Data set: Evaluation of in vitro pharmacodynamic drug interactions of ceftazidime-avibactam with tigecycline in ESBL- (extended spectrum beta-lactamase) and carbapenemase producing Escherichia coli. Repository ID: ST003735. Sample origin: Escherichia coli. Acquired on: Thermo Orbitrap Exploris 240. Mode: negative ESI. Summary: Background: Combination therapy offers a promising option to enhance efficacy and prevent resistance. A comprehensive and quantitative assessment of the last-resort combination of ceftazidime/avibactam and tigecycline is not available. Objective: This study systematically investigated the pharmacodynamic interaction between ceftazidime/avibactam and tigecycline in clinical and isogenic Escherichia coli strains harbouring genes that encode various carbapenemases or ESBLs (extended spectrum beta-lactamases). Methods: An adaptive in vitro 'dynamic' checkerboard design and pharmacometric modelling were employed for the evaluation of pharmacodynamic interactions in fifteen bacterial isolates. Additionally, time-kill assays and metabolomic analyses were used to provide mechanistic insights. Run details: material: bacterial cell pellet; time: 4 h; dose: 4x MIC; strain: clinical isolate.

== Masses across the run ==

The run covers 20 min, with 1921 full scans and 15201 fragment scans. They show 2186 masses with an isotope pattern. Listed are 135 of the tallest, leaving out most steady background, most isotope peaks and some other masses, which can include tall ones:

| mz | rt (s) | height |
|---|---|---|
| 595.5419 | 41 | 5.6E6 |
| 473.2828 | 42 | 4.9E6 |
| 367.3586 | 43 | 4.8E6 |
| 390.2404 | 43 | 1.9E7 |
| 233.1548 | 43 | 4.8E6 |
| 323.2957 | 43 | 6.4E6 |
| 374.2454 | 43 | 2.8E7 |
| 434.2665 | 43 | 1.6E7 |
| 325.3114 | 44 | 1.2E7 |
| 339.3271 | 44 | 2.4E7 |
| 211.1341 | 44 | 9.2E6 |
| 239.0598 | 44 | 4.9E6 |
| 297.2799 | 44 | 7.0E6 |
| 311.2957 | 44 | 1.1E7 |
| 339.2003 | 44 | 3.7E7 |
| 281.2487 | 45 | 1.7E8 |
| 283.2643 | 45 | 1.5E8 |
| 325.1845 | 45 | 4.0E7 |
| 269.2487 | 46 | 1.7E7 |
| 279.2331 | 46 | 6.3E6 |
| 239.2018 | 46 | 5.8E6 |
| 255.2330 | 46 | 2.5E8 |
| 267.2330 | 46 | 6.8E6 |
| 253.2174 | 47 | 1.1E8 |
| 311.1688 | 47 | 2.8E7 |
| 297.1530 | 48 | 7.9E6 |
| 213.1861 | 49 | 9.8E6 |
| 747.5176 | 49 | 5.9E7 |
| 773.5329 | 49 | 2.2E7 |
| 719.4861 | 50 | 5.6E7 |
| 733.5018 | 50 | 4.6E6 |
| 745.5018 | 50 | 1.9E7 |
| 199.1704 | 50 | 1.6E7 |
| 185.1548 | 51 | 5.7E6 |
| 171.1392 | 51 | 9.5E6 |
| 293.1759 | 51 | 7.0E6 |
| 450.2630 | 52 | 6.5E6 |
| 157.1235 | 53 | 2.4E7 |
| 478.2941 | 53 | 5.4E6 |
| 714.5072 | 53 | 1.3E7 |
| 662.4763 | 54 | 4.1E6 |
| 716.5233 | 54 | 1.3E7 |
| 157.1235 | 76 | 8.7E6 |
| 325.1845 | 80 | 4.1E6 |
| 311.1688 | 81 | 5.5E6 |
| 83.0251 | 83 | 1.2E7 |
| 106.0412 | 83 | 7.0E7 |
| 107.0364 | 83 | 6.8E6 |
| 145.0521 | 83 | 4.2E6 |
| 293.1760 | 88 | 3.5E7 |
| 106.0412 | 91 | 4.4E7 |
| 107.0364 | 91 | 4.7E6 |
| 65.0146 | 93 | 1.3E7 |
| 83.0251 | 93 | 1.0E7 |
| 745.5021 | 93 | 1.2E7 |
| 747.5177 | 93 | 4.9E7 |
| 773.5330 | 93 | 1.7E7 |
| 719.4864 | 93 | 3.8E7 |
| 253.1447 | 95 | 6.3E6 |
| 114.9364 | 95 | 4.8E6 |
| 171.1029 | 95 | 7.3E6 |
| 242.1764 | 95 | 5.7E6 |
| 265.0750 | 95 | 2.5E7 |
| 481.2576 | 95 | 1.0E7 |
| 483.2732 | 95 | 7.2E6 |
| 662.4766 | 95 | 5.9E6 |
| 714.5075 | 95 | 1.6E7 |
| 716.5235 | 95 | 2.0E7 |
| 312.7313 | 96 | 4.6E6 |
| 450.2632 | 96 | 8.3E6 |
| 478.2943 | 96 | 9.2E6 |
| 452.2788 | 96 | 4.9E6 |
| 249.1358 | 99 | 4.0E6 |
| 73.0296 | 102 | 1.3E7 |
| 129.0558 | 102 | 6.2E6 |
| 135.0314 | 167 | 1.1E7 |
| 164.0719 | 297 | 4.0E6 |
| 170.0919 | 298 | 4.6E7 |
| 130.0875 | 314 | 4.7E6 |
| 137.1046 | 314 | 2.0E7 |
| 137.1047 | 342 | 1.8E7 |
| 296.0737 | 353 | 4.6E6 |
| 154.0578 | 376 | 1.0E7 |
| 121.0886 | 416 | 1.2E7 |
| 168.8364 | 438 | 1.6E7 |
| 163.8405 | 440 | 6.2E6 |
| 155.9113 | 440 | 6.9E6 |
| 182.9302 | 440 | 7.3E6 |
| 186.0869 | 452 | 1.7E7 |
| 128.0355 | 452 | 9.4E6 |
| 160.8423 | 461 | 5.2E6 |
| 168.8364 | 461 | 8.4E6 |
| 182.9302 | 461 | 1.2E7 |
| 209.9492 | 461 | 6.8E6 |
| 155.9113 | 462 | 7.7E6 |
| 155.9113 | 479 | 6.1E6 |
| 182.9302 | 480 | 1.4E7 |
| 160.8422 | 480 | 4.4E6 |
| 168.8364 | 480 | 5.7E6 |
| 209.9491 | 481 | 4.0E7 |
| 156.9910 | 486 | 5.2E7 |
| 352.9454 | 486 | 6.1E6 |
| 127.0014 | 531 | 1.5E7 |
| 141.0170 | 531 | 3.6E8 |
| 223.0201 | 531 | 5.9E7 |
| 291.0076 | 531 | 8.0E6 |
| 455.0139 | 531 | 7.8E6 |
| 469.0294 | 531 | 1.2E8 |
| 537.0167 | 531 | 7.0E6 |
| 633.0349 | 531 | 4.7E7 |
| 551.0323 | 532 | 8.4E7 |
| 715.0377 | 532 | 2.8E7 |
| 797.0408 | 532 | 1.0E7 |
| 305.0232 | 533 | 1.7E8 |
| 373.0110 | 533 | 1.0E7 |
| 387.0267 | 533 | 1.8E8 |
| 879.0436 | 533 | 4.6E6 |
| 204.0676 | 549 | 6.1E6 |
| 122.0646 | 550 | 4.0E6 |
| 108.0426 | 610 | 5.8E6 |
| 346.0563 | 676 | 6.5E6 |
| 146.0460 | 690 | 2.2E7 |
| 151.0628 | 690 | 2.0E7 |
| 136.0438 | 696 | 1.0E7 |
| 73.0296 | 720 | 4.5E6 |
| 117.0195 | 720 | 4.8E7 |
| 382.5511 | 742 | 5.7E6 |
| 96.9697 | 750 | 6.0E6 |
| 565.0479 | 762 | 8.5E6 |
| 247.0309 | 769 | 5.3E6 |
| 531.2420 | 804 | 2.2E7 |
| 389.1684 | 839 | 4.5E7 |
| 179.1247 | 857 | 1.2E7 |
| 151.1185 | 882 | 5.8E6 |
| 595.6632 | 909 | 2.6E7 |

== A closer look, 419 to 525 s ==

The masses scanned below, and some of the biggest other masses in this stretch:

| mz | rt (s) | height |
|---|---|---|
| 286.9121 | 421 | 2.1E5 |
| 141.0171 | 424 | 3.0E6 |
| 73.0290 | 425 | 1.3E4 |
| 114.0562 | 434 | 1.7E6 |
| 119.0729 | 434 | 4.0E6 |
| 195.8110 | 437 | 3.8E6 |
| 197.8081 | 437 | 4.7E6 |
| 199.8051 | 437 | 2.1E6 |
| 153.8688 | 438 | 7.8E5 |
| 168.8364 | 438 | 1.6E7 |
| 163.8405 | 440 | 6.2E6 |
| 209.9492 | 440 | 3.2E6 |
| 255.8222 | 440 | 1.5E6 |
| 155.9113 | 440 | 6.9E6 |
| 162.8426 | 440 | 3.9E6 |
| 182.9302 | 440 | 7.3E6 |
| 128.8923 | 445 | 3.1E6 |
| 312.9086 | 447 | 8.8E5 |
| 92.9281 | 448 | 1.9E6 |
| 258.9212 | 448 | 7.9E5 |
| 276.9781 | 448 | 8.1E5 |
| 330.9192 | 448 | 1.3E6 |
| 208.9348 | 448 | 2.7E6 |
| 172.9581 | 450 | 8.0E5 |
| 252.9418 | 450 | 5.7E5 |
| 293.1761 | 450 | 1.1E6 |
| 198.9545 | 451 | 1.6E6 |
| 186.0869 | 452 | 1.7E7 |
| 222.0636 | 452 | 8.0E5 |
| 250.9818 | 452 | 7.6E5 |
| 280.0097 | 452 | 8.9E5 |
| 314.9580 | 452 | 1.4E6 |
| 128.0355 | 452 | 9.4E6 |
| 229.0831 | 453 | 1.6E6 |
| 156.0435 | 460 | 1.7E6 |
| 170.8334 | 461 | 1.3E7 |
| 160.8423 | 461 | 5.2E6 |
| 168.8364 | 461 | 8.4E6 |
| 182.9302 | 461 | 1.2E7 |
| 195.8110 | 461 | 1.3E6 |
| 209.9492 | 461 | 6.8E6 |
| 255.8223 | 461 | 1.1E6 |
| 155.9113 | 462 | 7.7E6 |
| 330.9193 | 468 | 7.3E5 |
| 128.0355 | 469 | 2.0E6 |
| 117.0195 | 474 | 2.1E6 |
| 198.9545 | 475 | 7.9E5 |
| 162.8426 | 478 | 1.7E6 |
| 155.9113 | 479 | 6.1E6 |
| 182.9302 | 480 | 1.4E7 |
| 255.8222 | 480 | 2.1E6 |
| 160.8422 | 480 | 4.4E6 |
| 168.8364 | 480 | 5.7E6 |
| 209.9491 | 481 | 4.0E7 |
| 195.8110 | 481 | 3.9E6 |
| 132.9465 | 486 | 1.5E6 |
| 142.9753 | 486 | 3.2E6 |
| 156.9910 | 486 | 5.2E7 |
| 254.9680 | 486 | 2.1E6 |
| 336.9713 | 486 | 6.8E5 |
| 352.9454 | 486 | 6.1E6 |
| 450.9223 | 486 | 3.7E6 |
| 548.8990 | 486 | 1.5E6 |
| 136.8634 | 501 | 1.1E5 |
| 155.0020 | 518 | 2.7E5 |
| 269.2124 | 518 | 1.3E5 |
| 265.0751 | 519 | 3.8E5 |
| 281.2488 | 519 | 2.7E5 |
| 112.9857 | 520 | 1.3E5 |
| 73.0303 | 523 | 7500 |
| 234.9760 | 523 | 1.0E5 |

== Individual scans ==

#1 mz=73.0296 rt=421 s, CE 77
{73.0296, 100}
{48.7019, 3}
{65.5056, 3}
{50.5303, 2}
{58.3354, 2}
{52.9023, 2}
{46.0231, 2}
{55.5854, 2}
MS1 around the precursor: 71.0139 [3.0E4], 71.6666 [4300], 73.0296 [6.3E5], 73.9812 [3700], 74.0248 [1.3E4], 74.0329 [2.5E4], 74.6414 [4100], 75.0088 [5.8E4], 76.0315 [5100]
Tentative composition C3H5O2-. This scan alone may not settle the call.

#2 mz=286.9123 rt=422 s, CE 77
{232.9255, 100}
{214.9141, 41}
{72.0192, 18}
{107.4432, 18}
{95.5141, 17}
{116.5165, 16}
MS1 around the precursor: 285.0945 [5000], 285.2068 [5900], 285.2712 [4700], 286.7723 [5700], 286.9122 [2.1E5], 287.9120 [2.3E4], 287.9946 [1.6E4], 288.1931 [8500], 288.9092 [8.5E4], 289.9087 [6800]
Reads as inorganic or metal-containing ion. This scan alone may not settle the call. (p = 0.78)

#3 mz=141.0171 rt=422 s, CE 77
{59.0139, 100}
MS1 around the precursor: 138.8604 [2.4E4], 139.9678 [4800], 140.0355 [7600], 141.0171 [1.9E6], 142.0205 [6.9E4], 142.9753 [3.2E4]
Tentative composition C4H6NaO4-. Another ion of the same compound would help confirm this. (p = 0.73)

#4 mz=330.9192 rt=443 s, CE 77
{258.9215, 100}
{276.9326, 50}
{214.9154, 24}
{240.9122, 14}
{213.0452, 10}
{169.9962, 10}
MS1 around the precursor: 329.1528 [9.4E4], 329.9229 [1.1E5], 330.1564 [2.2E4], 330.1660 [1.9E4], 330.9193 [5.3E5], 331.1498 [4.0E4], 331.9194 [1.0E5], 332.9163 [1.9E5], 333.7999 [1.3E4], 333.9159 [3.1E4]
Reads as inorganic or metal-containing ion. (p = 0.80)

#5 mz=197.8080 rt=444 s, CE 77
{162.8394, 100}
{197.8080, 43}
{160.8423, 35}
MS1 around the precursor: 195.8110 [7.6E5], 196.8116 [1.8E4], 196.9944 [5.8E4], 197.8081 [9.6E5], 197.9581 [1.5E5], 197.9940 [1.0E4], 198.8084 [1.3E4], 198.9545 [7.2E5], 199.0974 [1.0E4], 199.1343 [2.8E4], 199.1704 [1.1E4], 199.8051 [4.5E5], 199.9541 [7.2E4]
Reads as inorganic or metal-containing ion. This scan alone may not settle the call. (p = 0.78)

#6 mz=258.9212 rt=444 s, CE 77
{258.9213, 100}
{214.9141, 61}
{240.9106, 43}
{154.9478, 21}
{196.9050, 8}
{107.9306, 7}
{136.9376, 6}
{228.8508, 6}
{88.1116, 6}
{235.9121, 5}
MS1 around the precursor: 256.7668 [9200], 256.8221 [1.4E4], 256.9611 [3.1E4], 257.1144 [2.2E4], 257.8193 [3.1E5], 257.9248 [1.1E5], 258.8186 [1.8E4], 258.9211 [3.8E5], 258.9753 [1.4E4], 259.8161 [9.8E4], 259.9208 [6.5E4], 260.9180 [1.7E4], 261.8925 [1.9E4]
Reads as inorganic or metal-containing ion. (p = 0.80)

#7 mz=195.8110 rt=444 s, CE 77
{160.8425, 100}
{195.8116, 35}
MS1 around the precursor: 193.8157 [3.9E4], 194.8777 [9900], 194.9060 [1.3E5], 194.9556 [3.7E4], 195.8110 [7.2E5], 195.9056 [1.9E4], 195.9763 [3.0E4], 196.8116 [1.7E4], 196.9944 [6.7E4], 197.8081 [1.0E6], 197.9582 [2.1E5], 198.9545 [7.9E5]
Reads as inorganic or metal-containing ion. This scan alone may not settle the call. (p = 0.77)

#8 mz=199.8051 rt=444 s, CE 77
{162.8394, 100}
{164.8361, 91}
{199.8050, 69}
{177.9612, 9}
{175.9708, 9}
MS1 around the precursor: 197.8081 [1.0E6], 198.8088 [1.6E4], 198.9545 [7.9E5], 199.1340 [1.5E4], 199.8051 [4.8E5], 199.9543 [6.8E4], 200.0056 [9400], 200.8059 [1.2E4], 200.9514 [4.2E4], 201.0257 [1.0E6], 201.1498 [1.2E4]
Reads as inorganic or metal-containing ion. This scan alone may not settle the call. (p = 0.76)

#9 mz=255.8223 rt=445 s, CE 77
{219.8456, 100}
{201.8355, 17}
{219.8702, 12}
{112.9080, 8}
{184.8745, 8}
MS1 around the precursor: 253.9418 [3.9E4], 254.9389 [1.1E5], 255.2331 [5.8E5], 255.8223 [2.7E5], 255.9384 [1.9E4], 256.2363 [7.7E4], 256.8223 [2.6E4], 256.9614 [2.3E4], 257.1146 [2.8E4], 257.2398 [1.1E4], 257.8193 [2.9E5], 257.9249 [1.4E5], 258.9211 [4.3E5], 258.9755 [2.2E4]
Reads as inorganic or metal-containing ion. (p = 0.80)

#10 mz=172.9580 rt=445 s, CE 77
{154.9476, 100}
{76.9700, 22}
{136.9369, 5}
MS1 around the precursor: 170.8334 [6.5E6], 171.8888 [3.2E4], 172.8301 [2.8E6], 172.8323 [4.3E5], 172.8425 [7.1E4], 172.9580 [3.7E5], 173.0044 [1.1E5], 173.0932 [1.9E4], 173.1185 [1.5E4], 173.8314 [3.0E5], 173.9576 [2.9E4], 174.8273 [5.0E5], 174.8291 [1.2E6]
Reads as inorganic or metal-containing ion. This scan alone may not settle the call. (p = 0.78) The spectrum may be mixed.

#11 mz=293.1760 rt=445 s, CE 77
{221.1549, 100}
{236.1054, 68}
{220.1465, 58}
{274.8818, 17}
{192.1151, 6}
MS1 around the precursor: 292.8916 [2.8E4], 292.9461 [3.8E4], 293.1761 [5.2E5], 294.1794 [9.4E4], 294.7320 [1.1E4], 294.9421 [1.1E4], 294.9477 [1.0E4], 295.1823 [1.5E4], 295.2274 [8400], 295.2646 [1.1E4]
Tentative formulas, best first: C17H25O4-, score 0.89. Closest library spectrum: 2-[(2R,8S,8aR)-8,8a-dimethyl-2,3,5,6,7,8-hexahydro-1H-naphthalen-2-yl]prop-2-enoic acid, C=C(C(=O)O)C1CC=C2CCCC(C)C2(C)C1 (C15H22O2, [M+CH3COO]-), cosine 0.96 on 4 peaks; too weak to name it.

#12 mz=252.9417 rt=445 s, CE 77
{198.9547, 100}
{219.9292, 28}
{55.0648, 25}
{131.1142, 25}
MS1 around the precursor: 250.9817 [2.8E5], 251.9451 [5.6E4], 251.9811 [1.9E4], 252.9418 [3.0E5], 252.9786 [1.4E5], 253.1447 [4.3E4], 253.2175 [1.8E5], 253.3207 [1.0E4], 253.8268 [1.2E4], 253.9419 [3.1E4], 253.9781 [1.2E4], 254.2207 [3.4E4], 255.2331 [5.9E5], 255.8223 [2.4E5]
Reads as inorganic or metal-containing ion. (p = 0.65) The spectrum may be mixed.

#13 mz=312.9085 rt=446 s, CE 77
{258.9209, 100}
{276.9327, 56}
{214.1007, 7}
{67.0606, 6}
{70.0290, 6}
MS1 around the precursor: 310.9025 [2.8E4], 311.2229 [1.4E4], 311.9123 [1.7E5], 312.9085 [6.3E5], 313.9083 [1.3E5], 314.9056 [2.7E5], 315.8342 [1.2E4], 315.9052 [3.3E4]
Reads as inorganic or metal-containing ion. (p = 0.65)

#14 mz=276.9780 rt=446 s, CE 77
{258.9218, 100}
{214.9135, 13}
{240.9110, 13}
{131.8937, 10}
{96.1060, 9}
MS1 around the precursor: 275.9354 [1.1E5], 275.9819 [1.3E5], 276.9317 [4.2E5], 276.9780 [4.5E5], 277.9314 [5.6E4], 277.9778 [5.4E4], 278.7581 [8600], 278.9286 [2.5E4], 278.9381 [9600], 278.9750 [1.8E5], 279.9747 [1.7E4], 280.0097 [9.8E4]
Reads as inorganic or metal-containing ion. (p = 0.80)

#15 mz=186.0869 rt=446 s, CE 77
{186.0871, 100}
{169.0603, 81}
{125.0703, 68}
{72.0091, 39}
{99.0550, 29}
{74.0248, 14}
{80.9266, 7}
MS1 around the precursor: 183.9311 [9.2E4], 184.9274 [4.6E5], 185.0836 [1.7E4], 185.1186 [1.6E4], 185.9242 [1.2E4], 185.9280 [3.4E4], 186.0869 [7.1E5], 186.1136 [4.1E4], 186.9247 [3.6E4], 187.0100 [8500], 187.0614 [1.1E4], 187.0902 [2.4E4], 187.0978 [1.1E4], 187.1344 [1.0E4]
Mass differences fit NH3 to 169.0603.

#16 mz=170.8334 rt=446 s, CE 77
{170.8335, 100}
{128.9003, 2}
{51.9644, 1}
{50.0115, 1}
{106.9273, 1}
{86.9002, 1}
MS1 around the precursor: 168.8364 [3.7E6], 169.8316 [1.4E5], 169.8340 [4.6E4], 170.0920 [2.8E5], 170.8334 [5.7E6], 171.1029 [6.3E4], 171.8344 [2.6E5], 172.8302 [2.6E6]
Reads as inorganic or metal-containing ion. (p = 0.65)

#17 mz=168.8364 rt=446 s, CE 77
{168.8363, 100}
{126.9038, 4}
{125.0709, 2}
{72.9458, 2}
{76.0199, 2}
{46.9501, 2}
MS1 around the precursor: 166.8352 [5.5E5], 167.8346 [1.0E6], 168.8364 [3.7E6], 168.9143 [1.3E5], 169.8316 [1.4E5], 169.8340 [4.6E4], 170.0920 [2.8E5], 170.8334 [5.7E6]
Reads as inorganic or metal-containing ion. (p = 0.65)

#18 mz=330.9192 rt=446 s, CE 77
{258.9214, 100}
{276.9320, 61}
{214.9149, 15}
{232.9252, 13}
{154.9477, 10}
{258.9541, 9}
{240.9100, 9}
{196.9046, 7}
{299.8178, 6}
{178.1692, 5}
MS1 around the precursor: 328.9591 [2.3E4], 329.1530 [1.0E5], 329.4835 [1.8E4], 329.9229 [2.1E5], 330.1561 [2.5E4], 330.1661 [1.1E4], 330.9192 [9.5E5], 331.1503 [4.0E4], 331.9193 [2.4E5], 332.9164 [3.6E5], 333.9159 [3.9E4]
Reads as inorganic or metal-containing ion. (p = 0.80)

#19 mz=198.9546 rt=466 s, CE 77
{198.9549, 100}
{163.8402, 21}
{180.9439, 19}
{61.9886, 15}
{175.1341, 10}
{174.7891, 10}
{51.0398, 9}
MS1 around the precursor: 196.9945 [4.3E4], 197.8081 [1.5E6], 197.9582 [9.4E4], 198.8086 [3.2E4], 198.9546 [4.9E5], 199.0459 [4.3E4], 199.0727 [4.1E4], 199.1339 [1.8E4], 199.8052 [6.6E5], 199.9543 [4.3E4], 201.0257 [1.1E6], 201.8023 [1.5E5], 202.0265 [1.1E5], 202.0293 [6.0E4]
Reads as inorganic or metal-containing ion. This scan alone may not settle the call. (p = 0.78)

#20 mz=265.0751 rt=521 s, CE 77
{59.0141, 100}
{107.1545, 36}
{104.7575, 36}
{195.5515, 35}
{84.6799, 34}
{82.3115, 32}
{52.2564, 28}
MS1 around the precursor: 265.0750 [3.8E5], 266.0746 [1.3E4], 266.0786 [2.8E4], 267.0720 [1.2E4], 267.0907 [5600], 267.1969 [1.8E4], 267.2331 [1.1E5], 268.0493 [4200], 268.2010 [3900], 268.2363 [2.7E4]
The ion is C10H17O6S-. This scan alone may not settle the call. Much of the strong signal is not assigned to this ion.

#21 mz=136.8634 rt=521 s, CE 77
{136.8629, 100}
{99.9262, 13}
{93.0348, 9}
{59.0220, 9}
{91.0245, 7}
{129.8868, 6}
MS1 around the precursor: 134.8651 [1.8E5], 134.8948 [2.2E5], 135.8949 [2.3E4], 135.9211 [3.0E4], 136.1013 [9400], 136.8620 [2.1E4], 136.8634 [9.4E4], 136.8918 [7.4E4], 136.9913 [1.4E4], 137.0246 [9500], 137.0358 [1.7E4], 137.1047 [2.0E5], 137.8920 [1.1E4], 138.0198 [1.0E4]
Reads as inorganic or metal-containing ion. This scan alone may not settle the call. (p = 0.78) The spectrum may be mixed.

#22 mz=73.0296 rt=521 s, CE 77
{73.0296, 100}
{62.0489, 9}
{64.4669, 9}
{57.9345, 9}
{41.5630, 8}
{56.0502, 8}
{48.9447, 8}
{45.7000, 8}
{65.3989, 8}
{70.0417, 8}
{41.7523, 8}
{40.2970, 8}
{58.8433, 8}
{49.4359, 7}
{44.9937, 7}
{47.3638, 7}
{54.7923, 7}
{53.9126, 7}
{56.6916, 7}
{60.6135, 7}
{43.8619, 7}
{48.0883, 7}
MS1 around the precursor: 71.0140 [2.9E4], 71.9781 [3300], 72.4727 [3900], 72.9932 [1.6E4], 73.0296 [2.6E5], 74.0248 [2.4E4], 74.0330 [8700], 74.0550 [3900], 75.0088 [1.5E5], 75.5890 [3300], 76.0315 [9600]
The ion is C3H5O2-.

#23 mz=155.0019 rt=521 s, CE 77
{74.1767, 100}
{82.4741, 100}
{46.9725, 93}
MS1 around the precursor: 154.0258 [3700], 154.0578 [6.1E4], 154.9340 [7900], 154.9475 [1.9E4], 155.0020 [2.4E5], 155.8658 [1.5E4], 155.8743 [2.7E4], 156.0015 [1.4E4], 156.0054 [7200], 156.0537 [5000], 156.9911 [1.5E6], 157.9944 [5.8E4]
Tentative composition C3H7O5S-. This scan alone may not settle the call. Much of the strong signal is not assigned to this ion.

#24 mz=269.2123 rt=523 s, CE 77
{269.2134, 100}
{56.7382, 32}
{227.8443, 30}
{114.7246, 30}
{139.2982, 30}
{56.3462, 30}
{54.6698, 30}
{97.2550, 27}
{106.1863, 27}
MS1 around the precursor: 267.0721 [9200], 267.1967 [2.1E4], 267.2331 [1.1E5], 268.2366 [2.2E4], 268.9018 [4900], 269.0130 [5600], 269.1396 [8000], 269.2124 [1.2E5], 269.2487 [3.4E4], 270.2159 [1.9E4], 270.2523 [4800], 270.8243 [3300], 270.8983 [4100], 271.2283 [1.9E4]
Tentative composition C16H29O3-. This scan alone may not settle the call. Much of the strong signal is not assigned to this ion.

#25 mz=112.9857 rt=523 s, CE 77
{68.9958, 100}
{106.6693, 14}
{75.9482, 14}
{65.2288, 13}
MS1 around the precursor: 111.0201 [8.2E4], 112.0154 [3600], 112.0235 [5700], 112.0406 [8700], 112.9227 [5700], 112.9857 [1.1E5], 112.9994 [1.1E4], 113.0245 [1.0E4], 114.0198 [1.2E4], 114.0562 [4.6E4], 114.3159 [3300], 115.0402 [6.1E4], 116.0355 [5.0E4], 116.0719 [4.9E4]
Mass differences fit CO2 to 68.9958. C2F3O2-; most likely C2HF3O2 as [M-H]-. No structure assigned. This scan alone may not settle the call. (p = 0.92).
Structure candidates for C2HF3O2 [M-H]-, most likely first: Trifluoroacetic acid, O=C(O)C(F)(F)F 0.44 | 2,2-difluoro-2-hydroxyacetyl fluoride, O=C(F)C(O)(F)F 0.10 | 3,3,4-trifluorodioxetane, FC1OOC1(F)F 0.04 | not listed 0.42

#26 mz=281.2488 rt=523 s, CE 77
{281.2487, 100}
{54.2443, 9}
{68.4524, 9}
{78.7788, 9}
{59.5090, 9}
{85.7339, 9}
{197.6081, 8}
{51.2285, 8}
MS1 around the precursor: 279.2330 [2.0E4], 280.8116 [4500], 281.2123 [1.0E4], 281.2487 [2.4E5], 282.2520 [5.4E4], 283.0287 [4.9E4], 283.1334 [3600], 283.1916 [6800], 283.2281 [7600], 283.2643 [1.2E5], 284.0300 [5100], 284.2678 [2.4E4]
The ion is C18H33O2-. This scan alone may not settle the call.

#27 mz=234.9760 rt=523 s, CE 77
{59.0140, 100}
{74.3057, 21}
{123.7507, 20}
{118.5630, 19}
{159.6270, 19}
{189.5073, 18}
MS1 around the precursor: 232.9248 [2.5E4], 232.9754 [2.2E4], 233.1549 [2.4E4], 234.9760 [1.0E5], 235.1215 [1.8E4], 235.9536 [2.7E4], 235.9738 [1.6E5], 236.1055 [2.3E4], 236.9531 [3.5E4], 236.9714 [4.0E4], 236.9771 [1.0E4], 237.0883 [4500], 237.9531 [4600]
Reads as inorganic or metal-containing ion. This scan alone may not settle the call. (p = 0.78)

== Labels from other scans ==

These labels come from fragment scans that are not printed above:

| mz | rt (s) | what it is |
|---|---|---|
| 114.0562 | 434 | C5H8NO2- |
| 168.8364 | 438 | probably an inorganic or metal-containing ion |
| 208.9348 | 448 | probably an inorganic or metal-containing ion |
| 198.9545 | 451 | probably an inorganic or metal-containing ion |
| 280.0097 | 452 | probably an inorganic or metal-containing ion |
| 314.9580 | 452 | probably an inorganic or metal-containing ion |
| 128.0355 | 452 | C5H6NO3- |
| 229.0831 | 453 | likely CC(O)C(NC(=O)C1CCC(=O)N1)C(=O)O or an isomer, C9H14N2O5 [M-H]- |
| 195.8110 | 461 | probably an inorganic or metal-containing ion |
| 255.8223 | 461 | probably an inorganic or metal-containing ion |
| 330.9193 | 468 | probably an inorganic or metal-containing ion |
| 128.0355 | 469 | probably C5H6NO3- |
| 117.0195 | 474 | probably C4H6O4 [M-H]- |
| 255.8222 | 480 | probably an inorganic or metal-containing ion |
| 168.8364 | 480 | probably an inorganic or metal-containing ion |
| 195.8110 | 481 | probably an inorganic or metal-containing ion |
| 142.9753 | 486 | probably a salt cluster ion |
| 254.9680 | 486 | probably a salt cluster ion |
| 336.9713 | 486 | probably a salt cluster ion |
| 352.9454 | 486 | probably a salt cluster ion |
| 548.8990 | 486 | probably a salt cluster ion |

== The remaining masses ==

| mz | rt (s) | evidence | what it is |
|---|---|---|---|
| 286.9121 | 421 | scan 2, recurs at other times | probably an inorganic or metal-containing ion (perhaps background, or a peak's tail) |
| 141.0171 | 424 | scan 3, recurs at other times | tentatively C4H6NaO4- (perhaps background, or a peak's tail) |
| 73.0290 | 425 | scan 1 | tentatively C3H5O2- |
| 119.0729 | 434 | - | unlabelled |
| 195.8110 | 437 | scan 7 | probably an inorganic or metal-containing ion |
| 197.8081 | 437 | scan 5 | probably an inorganic or metal-containing ion |
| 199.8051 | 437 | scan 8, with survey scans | probably an isotope peak of 197.8081 |
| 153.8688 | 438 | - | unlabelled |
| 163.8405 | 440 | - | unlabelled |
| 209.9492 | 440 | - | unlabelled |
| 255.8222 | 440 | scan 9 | probably an inorganic or metal-containing ion |
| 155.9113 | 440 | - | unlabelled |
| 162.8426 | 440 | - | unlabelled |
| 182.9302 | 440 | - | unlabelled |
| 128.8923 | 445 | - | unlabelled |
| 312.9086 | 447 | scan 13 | probably an inorganic or metal-containing ion |
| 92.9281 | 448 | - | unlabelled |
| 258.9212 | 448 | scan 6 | probably an inorganic or metal-containing ion |
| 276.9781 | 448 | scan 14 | probably an inorganic or metal-containing ion |
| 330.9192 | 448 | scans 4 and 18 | probably an inorganic or metal-containing ion |
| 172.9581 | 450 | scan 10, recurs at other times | probably an inorganic or metal-containing ion (perhaps background, or a peak's tail) |
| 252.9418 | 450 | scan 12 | probably an inorganic or metal-containing ion |
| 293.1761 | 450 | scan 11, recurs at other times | unlabelled (perhaps background, or a peak's tail) |
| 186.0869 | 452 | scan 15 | unlabelled |
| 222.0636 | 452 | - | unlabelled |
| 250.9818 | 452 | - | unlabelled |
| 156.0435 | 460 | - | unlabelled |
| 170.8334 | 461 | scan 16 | probably an inorganic or metal-containing ion |
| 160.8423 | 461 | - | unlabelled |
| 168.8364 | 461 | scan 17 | probably an inorganic or metal-containing ion |
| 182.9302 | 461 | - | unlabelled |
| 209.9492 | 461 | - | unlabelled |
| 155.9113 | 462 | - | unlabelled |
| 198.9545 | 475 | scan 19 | probably an inorganic or metal-containing ion |
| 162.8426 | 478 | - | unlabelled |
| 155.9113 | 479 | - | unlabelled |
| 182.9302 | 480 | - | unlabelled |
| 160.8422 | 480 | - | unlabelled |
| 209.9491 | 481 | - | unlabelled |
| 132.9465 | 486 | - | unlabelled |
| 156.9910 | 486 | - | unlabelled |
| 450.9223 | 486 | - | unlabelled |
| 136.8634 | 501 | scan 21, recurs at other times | probably an inorganic or metal-containing ion (perhaps background, or a peak's tail) |
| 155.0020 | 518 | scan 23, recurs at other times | tentatively C3H7O5S- (the spectrum may be mixed) (perhaps background, or a peak's tail) |
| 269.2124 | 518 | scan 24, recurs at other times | tentatively C16H29O3- (the spectrum may be mixed) (perhaps background, or a peak's tail) |
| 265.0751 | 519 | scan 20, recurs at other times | probably C10H17O6S- (the spectrum may be mixed) (perhaps background, or a peak's tail) |
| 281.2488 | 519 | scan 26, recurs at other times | probably C18H33O2- (perhaps background, or a peak's tail) |
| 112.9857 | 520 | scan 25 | probably C2HF3O2 [M-H]- |
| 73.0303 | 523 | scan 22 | probably C3H5O2- |
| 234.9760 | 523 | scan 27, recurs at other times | probably an inorganic or metal-containing ion (perhaps background, or a peak's tail) |